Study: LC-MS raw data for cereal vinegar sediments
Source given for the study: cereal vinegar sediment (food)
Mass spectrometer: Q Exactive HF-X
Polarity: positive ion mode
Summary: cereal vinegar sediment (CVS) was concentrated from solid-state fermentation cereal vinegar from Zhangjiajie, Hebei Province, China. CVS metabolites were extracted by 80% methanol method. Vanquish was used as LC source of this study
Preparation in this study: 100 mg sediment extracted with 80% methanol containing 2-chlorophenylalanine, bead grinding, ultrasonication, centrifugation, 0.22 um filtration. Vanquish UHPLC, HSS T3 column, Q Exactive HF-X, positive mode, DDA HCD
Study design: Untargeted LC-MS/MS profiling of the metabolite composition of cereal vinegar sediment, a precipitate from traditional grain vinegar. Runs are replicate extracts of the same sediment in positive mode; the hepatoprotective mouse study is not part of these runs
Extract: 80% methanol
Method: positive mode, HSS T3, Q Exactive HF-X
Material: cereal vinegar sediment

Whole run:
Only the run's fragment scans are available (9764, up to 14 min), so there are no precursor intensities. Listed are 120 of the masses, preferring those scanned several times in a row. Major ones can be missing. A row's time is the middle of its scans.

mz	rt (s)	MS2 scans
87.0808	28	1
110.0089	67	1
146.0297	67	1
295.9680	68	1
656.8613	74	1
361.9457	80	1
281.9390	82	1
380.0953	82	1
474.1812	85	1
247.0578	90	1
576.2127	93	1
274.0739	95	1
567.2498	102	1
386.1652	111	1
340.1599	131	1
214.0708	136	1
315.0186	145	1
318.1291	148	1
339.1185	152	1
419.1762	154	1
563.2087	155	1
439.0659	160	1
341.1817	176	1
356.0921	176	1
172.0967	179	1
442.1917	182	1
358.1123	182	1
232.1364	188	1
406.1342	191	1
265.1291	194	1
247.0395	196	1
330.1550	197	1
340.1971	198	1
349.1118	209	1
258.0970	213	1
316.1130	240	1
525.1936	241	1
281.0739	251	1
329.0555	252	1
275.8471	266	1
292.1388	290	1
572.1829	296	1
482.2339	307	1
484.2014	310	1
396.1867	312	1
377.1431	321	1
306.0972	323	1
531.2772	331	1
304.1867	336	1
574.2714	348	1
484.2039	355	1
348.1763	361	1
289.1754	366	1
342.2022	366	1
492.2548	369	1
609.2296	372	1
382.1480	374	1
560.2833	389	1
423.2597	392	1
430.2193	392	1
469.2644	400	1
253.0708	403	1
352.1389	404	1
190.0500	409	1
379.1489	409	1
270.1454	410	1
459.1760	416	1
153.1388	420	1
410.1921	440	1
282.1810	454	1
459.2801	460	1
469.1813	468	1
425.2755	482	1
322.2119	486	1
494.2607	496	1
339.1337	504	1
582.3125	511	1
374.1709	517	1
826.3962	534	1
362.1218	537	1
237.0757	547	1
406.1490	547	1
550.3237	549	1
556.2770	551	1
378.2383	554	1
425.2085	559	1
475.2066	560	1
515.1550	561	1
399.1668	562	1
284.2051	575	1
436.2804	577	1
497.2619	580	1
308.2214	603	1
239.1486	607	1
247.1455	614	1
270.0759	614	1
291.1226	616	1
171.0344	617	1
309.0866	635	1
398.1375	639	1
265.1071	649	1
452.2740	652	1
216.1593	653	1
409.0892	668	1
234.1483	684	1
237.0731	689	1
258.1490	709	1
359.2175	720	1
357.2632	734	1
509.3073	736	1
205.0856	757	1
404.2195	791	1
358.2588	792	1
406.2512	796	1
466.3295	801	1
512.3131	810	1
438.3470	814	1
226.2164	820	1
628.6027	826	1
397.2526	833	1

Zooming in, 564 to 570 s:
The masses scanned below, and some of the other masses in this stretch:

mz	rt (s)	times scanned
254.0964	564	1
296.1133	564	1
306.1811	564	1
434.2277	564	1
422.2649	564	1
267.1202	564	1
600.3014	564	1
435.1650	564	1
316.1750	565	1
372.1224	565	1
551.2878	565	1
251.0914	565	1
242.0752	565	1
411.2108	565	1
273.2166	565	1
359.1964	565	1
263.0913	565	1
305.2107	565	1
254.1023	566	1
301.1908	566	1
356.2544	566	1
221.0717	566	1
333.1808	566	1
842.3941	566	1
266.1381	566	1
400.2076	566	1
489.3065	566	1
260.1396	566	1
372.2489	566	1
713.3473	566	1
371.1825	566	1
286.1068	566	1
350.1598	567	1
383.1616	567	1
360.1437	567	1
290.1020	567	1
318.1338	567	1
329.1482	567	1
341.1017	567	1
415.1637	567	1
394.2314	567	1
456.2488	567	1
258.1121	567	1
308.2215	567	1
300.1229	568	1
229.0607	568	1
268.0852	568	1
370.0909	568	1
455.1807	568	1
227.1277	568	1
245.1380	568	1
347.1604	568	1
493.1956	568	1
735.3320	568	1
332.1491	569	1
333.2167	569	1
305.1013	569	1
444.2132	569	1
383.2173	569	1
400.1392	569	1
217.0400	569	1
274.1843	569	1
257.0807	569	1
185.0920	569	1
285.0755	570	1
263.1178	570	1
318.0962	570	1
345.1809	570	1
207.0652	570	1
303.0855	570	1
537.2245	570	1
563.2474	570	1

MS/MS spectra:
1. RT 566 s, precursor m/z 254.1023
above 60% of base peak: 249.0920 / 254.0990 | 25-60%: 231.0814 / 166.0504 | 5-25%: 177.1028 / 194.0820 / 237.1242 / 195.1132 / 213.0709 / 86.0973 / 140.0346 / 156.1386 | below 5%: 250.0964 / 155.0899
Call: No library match. No confident formula. Neutral losses: C2H4O2 to 194.0820. By mass alone: 140.0346 C6H6NO3+, 86.0973 C5H12N+.

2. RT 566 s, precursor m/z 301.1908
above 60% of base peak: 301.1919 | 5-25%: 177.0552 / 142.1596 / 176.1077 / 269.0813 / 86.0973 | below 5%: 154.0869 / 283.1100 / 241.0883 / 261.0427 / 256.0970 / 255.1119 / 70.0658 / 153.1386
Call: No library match. No confident formula. By mass alone: 154.0869 C8H12NO2+, 142.1596 C9H20N+, 86.0973 C5H12N+, 70.0658 C4H8N+. Often a marker: 86.0973 (leucine or isoleucine immonium), 70.0658 (proline immonium); isomers are possible.

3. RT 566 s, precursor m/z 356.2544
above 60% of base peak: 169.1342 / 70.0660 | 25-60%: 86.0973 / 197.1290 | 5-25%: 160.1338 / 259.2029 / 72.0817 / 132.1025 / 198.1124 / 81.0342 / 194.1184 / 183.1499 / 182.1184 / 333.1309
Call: Ion C18H34N3O4+, likely [M+H]+ of C18H33N3O4; structure open. Estimated probability 0.98.
Assigned peaks:
70.0660: C4H8N+
72.0817: C4H10N+
81.0342: C5H5O+
86.0973: C5H12N+
132.1025: C6H14NO2+
160.1338: C8H18NO2+
169.1342: C9H17N2O+
182.1184: C10H16NO2+
183.1499: C10H19N2O+
194.1184: C11H16NO2+
197.1290: C10H17N2O2+
198.1124: C10H16NO3+
259.2029: C13H27N2O3+ (C5H7NO lost)

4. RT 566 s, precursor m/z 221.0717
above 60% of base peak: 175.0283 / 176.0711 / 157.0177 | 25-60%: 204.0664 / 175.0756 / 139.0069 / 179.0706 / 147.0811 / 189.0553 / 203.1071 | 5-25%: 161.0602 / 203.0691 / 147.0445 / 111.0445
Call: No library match. No confident formula.

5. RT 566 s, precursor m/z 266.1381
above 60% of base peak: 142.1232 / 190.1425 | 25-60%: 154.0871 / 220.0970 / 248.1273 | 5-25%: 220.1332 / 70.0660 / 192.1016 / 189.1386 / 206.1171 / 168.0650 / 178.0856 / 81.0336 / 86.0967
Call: Best ion formula, uncertain: C14H20NO4+.

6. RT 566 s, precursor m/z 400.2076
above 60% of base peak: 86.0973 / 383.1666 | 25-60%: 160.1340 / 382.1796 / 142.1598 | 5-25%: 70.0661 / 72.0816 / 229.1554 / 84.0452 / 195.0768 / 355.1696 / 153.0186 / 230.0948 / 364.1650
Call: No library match. No confident formula. By mass alone: 160.1340 C8H18NO2+, 142.1598 C9H20N+, 86.0973 C5H12N+, 84.0452 C4H6NO+, 72.0816 C4H10N+. Often a marker: 86.0973 (leucine or isoleucine immonium); isomers are possible.

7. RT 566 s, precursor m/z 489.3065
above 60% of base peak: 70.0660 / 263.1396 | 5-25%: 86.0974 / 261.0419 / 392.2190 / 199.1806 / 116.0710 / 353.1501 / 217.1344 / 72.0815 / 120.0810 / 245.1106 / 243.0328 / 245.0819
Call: Ion C26H41N4O5+, likely [M+H]+ of C26H40N4O5; structure open. Estimated probability 0.94.
Candidates for C26H40N4O5 [M+H]+, with the chance of each:
CCC(C)C(NC(=O)C(N)CC(C)C)C(=O)N1CCCC1C(=O)NC(Cc1ccccc1)C(=O)O (in silico) (0.07)
CC(C)CC(N)C(=O)NC(CC(C)C)C(=O)N1CCCC1C(=O)NC(Cc1ccccc1)C(=O)O (in silico) (0.05)
CCC(C)C(N)C(=O)NC(C(=O)N1CCCC1C(=O)NC(Cc1ccccc1)C(=O)O)C(C)CC (in silico) (0.04)
CCC(C)C(N)C(=O)NC(CC(C)C)C(=O)N1CCCC1C(=O)NC(Cc1ccccc1)C(=O)O (in silico) (0.03)
not listed (0.81)
Assigned peaks:
70.0660: C4H8N+
72.0815: C4H10N+
86.0974: C5H12N+
116.0710: C5H10NO2+
120.0810: C8H10N+
199.1806: C11H23N2O+
217.1344: C13H17N2O+
245.0819: C14H13O4+
263.1396: C14H19N2O3+
392.2190: C20H30N3O5+ (C6H11N lost)

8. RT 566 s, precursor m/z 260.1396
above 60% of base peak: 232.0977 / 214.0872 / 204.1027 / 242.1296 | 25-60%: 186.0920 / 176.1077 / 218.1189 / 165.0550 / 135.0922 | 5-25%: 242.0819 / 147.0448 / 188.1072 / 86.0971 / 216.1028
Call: Best ion formula, uncertain: C14H18N3O2+. This ion alone may not settle the call. Estimated probability 0.86.
Assigned peaks:
86.0971: C5H12N+
135.0922: C8H11N2+
147.0448: C9H7O2+
165.0550: C7H7N3O2+•
176.1077: C11H14NO+ (C3H4N2O lost)
186.0920: C12H12NO+ (C2H6N2O lost)
188.1072: C12H14NO+ (C2H4N2O lost)
204.1027: C12H14NO2+ (C2H4N2 lost)
214.0872: C13H12NO2+ (CH6N2 lost)
216.1028: C13H14NO2+ (CH4N2 lost)
218.1189: C13H16NO2+ (CH2N2 lost)
242.1296: C14H16N3O+ (H2O lost)

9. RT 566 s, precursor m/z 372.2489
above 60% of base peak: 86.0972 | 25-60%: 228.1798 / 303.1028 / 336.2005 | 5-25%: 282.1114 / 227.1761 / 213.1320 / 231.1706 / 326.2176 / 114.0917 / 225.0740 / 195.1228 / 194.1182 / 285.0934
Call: Ion C18H34N3O5+, likely [M+H]+ of C18H33N3O5; structure open. Estimated probability 0.99.
Assigned peaks:
86.0972: C5H12N+
114.0917: C6H12NO+
194.1182: C11H16NO2+
195.1228: C8H19O5+
227.1761: C12H23N2O2+
231.1706: C11H23N2O3+

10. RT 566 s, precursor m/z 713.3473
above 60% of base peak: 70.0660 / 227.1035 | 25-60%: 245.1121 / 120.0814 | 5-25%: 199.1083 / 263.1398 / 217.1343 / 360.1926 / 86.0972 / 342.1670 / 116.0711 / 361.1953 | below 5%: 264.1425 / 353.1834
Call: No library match. No confident formula. By mass alone: 120.0814 C8H10N+, 116.0711 C5H10NO2+, 86.0972 C5H12N+, 70.0660 C4H8N+. Often a marker: 120.0814 (phenylalanine immonium), 70.0660 (proline immonium); isomers are possible.

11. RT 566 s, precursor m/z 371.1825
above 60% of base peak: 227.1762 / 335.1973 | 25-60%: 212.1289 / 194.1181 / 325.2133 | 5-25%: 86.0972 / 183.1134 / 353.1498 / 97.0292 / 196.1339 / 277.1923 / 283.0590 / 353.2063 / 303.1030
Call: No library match. No confident formula. By mass alone: 97.0292 C5H5O2+, 86.0972 C5H12N+. Often a marker: 86.0972 (leucine or isoleucine immonium); isomers are possible.

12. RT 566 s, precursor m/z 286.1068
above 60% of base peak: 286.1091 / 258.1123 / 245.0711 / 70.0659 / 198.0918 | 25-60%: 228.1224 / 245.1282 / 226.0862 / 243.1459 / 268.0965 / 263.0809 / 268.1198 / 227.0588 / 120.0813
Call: Best ion formula, uncertain: C16H16NO4+.

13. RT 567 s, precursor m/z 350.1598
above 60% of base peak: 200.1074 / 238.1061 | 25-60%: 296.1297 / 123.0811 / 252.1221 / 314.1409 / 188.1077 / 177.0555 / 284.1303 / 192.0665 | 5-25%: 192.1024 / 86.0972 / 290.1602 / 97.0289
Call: Ion C18H24NO6+, likely [M+H]+ of C18H23NO6; structure open. Estimated probability 0.94.
Assigned peaks:
86.0972: C5H12N+
97.0289: C5H5O2+
123.0811: C8H11O+
177.0555: C10H9O3+
188.1077: C12H14NO+
192.0665: C10H10NO3+
192.1024: C11H14NO2+
200.1074: C13H14NO+
284.1303: C17H18NO3+
296.1297: C18H18NO3+ (3 H2O lost)
314.1409: C18H20NO4+ (2 H2O lost)

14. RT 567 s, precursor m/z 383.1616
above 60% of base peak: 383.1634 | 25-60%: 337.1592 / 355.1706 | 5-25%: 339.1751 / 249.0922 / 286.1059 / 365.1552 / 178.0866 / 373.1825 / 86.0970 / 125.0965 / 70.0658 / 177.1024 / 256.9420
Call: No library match. No confident formula. By mass alone: 125.0965 C8H13O+, 86.0970 C5H12N+, 70.0658 C4H8N+. Often a marker: 86.0970 (leucine or isoleucine immonium), 70.0658 (proline immonium); isomers are possible.

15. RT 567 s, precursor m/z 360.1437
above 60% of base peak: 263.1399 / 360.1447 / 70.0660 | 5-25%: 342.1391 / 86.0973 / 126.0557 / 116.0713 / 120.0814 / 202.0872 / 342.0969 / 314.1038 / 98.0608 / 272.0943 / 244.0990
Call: Best ion formula, uncertain: C19H22NO6+. This ion alone may not settle the call. Estimated probability 0.56.
Assigned peaks:
70.0660: C4H8N+
86.0973: C5H12N+
98.0608: C5H8NO+
116.0713: C5H10NO2+
120.0814: C8H10N+
126.0557: C6H8NO2+
202.0872: C12H12NO2+
314.1038: C17H16NO5+ (C2H6O lost)
360.1447: precursor

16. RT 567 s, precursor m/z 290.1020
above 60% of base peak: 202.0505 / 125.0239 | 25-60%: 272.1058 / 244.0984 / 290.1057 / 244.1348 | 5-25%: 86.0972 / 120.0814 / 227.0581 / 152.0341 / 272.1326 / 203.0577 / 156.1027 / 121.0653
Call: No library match. No confident formula. Neutral losses: CH2O2 to 244.0984. By mass alone: 156.1027 C8H14NO2+, 125.0239 C6H5O3+, 121.0653 C8H9O+, 120.0814 C8H10N+, 86.0972 C5H12N+. Often a marker: 120.0814 (phenylalanine immonium), 86.0972 (leucine or isoleucine immonium); isomers are possible.

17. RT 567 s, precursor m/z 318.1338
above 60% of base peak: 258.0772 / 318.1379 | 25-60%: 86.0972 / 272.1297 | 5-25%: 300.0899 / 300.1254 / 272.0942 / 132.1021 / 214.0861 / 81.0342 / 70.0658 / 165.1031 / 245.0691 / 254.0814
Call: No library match. Tentative formulas, best first: C17H20NO5+, score 0.95. If right, neutral C17H19NO5, [M+H]+. Assuming C17H20NO5+: fragments: 300.1254 C17H18NO4+, 272.1297 C16H18NO3+, 258.0772 C14H12NO4+, 254.0814 C15H12NO3+, 132.1021 C6H14NO2+, 86.0972 C5H12N+, 81.0342 C5H5O+, 70.0658 C4H8N+. Neutral losses: H2O to 300.1254, CH2O2 to 272.1297, C2H6O to 272.0942.

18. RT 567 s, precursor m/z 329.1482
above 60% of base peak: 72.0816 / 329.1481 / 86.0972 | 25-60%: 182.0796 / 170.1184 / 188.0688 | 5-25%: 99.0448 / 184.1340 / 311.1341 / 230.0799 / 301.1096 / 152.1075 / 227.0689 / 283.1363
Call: Ion C16H22N2NaO4+, likely [M+Na]+ of C16H22N2O4; structure open. This ion alone may not settle the call. Estimated probability 0.81.
Assigned peaks:
72.0816: C4H10N+
86.0972: C5H12N+
99.0448: C5H7O2+
152.1075: C9H14NO+
170.1184: C9H16NO2+
182.0796: C7H13NNaO3+
184.1340: C10H18NO2+
188.0688: C9H11NNaO2+
227.0689: C12H12NaO3+
230.0799: C11H13NNaO3+ (C5H9NO lost)
329.1481: precursor

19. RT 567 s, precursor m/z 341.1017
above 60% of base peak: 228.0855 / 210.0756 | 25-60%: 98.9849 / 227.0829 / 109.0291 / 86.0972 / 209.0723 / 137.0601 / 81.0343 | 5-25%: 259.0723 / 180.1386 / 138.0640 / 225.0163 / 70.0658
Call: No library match. No confident formula. By mass alone: 109.0291 C6H5O2+, 86.0972 C5H12N+, 81.0343 C5H5O+, 70.0658 C4H8N+. Often a marker: 86.0972 (leucine or isoleucine immonium); isomers are possible.

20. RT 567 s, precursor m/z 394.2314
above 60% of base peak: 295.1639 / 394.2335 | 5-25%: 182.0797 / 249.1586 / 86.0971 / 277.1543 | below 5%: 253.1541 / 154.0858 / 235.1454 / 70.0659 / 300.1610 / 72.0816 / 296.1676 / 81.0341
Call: Comes out with scan 9, and the two masses fit one molecule, C18H33N3O5, as [M+H]+ there and [M+Na]+ here. The ion is then C18H33N3NaO5+.
Assigned peaks:
70.0659: C4H8N+
86.0971: C5H12N+
182.0797: C7H13NNaO3+
235.1454: C13H19N2O2+
249.1586: C12H22N2NaO2+
253.1541: C11H22N2NaO3+
277.1543: C13H22N2NaO3+
295.1639: C13H24N2NaO4+ (C5H9NO lost)
394.2335: precursor

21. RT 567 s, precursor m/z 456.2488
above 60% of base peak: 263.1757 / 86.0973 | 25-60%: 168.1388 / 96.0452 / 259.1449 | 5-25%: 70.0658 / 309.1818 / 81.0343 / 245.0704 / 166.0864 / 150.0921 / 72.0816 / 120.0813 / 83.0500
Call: Ion C25H34N3O5+, likely [M+H]+ of C25H33N3O5; structure open. Estimated probability 0.75.
Assigned peaks:
70.0658: C4H8N+
72.0816: C4H10N+
81.0343: C5H5O+
83.0500: C5H7O+
86.0973: C5H12N+
96.0452: C5H6NO+
120.0813: C8H10N+
150.0921: C9H12NO+
166.0864: C9H12NO2+
168.1388: C10H18NO+
245.0704: C13H11NO4+•
259.1449: C15H19N2O2+
263.1757: C15H23N2O2+
309.1818: C16H25N2O4+

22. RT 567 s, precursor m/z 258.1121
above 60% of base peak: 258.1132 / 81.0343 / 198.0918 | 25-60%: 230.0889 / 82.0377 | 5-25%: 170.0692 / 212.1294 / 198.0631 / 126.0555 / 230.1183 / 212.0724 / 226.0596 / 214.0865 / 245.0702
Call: Composition C15H16NO3+; not identified further. Estimated probability 1.00.
Assigned peaks:
81.0343: C5H5O+
126.0555: C6H8NO2+
198.0918: C13H12NO+ (C2H4O2 lost)
212.0724: C13H10NO2+ (C2H6O lost)
214.0865: C13H12NO2+ (C2H4O lost)
230.1183: C14H16NO2+ (CO lost)
258.1132: precursor

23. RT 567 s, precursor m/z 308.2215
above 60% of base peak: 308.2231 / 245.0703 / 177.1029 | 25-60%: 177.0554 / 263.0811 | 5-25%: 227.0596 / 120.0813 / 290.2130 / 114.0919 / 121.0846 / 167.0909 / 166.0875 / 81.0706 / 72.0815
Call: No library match. No confident formula. Neutral losses: H2O to 290.2130. By mass alone: 166.0875 C9H12NO2+, 120.0813 C8H10N+, 114.0919 C6H12NO+, 81.0706 C6H9+, 72.0815 C4H10N+. Often a marker: 120.0813 (phenylalanine immonium); isomers are possible.

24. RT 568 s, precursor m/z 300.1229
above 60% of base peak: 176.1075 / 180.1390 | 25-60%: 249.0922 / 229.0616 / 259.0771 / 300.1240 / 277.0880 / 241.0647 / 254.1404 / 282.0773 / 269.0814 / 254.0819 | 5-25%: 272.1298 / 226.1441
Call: Best ion formula, uncertain: C17H18NO4+.

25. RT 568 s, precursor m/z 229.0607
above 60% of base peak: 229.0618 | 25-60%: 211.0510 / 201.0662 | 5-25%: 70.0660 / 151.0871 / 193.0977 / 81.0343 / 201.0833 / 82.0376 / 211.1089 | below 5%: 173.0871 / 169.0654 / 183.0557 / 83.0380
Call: Ion C12H9N2O3+, likely [M+H]+ of C12H8N2O3; structure open. Estimated probability 0.97.
Assigned peaks:
81.0343: C5H5O+
183.0557: C11H7N2O+ (CH2O2 lost)
201.0662: C11H9N2O2+ (CO lost)
211.0510: C12H7N2O2+ (H2O lost)
229.0618: precursor

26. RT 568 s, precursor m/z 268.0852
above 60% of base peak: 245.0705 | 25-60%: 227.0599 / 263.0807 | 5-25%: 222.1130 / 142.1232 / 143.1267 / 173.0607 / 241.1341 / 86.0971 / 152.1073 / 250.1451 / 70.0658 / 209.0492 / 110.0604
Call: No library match. No confident formula. By mass alone: 152.1073 C9H14NO+, 142.1232 C8H16NO+, 110.0604 C6H8NO+, 86.0971 C5H12N+, 70.0658 C4H8N+.

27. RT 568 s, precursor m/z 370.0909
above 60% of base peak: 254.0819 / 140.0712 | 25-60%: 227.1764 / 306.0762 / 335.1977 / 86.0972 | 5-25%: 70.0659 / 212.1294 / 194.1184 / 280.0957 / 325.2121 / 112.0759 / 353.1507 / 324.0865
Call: Best ion formula, uncertain: C19H16NO7+.

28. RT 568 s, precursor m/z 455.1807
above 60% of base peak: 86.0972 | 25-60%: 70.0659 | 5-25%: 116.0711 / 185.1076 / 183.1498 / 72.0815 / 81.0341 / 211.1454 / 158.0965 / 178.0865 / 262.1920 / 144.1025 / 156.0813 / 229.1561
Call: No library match. No confident formula. By mass alone: 156.0813 C11H10N+, 144.1025 C7H14NO2+, 116.0711 C5H10NO2+, 86.0972 C5H12N+, 81.0341 C5H5O+, 72.0815 C4H10N+, 70.0659 C4H8N+. Often a marker: 86.0972 (leucine or isoleucine immonium), 70.0659 (proline immonium); isomers are possible.

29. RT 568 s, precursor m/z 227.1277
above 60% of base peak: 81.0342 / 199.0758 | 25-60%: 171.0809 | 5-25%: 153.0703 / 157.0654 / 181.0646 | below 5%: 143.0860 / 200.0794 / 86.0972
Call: Ion C12H19O4+, likely [M+H]+ of C12H18O4; structure open.

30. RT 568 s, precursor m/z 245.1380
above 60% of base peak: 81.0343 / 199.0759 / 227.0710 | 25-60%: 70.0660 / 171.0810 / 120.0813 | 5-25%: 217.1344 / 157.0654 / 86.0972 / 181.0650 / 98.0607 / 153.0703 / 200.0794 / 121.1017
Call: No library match. No confident formula. By mass alone: 121.1017 C9H13+, 120.0813 C8H10N+, 98.0607 C5H8NO+, 86.0972 C5H12N+, 81.0343 C5H5O+, 70.0660 C4H8N+. Often a marker: 120.0813 (phenylalanine immonium), 70.0660 (proline immonium); isomers are possible.

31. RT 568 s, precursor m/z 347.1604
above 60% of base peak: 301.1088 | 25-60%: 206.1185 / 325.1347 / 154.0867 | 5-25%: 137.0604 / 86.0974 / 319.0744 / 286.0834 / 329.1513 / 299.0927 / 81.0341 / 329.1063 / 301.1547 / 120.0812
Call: Composition C18H23N2O5+; not identified further. Estimated probability 1.00.
Assigned peaks:
81.0341: C5H5O+
86.0974: C5H12N+
120.0812: C8H10N+
137.0604: C8H9O2+
154.0867: C8H12NO2+
206.1185: C12H16NO2+
301.1088: C17H17O5+ (CH6N2 lost)
329.1513: C18H21N2O4+ (H2O lost)

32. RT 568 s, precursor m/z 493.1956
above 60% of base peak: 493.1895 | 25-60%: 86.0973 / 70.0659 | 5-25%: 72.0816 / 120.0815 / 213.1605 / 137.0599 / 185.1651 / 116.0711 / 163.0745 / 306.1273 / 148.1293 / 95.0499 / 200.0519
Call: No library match. No confident formula. By mass alone: 120.0815 C8H10N+, 116.0711 C5H10NO2+, 95.0499 C6H7O+, 86.0973 C5H12N+, 72.0816 C4H10N+, 70.0659 C4H8N+. Often a marker: 120.0815 (phenylalanine immonium), 86.0973 (leucine or isoleucine immonium), 70.0659 (proline immonium); isomers are possible.

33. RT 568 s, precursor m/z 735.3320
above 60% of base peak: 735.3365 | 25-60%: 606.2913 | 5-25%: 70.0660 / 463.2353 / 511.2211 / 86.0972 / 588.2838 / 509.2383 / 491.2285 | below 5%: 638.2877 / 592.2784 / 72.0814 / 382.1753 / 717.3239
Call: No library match. Tentative formulas, best first: C36H51N2O14+, score 0.37. Neutral losses: C5H7NO3 to 606.2913. By mass alone: 86.0972 C5H12N+, 72.0814 C4H10N+, 70.0660 C4H8N+. Often a marker: 70.0660 (proline immonium); isomers are possible.

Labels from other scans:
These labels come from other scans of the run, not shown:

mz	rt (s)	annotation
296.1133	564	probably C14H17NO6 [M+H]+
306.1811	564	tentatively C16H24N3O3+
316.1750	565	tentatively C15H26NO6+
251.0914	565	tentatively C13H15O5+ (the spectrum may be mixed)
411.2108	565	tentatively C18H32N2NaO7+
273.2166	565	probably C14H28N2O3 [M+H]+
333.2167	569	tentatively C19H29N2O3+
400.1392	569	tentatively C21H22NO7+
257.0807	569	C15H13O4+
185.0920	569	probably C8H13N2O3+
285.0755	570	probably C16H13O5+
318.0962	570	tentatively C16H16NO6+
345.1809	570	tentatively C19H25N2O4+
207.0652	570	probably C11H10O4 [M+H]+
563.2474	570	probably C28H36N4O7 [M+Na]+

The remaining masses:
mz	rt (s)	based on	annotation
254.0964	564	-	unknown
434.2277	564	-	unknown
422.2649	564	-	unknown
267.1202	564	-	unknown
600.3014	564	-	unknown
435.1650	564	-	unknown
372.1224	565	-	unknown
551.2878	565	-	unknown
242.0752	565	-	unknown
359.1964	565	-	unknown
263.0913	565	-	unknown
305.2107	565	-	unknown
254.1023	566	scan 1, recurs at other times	unknown (perhaps background, or a peak's tail)
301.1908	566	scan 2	unknown
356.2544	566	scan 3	probably C18H33N3O4 [M+H]+
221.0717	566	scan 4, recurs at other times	unknown (perhaps background, or a peak's tail)
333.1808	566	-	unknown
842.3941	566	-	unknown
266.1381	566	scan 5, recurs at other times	tentatively C14H20NO4+ (perhaps background, or a peak's tail)
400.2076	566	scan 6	unknown
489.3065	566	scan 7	probably C26H40N4O5 [M+H]+
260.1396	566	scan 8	tentatively C14H18N3O2+
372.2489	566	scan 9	probably C18H33N3O5 [M+H]+
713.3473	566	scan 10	unknown
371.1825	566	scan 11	unknown
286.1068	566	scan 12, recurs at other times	tentatively C16H16NO4+ (perhaps background, or a peak's tail)
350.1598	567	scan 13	probably C18H23NO6 [M+H]+
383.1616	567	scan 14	unknown
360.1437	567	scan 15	tentatively C19H22NO6+
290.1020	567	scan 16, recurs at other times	unknown (perhaps background, or a peak's tail)
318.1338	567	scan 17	unknown
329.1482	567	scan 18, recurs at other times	probably C16H22N2O4 [M+Na]+ (perhaps background, or a peak's tail)
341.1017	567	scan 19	unknown
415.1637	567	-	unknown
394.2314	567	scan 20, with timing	probably [M+Na]+ of the molecule that gives 372.2489 (C18H33N3O5)
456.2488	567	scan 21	probably C25H33N3O5 [M+H]+
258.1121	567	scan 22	C15H16NO3+
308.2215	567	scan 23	unknown
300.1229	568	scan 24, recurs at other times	tentatively C17H18NO4+ (perhaps background, or a peak's tail)
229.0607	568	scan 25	probably C12H8N2O3 [M+H]+
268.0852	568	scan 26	unknown
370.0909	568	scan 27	tentatively C19H16NO7+
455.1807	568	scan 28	unknown
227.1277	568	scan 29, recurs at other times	probably C12H18O4 [M+H]+ (perhaps background, or a peak's tail)
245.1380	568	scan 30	unknown
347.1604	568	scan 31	C18H23N2O5+
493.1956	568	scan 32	unknown
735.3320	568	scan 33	unknown
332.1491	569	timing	probably [M+H-H2O]+ of the molecule that gives 350.1598 (C18H23NO6)
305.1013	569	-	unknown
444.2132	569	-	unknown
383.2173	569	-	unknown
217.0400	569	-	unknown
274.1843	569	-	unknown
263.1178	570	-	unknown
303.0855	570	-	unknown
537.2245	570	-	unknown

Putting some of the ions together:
- At 566 s, 2 masses probably come from one molecule, C18H33N3O5: 372.2489 [M+H]+ and 394.2314 [M+Na]+.
- At 567 s, 2 masses probably come from one molecule, C18H23NO6: 350.1598 [M+H]+ and 332.1491 [M+H-H2O]+.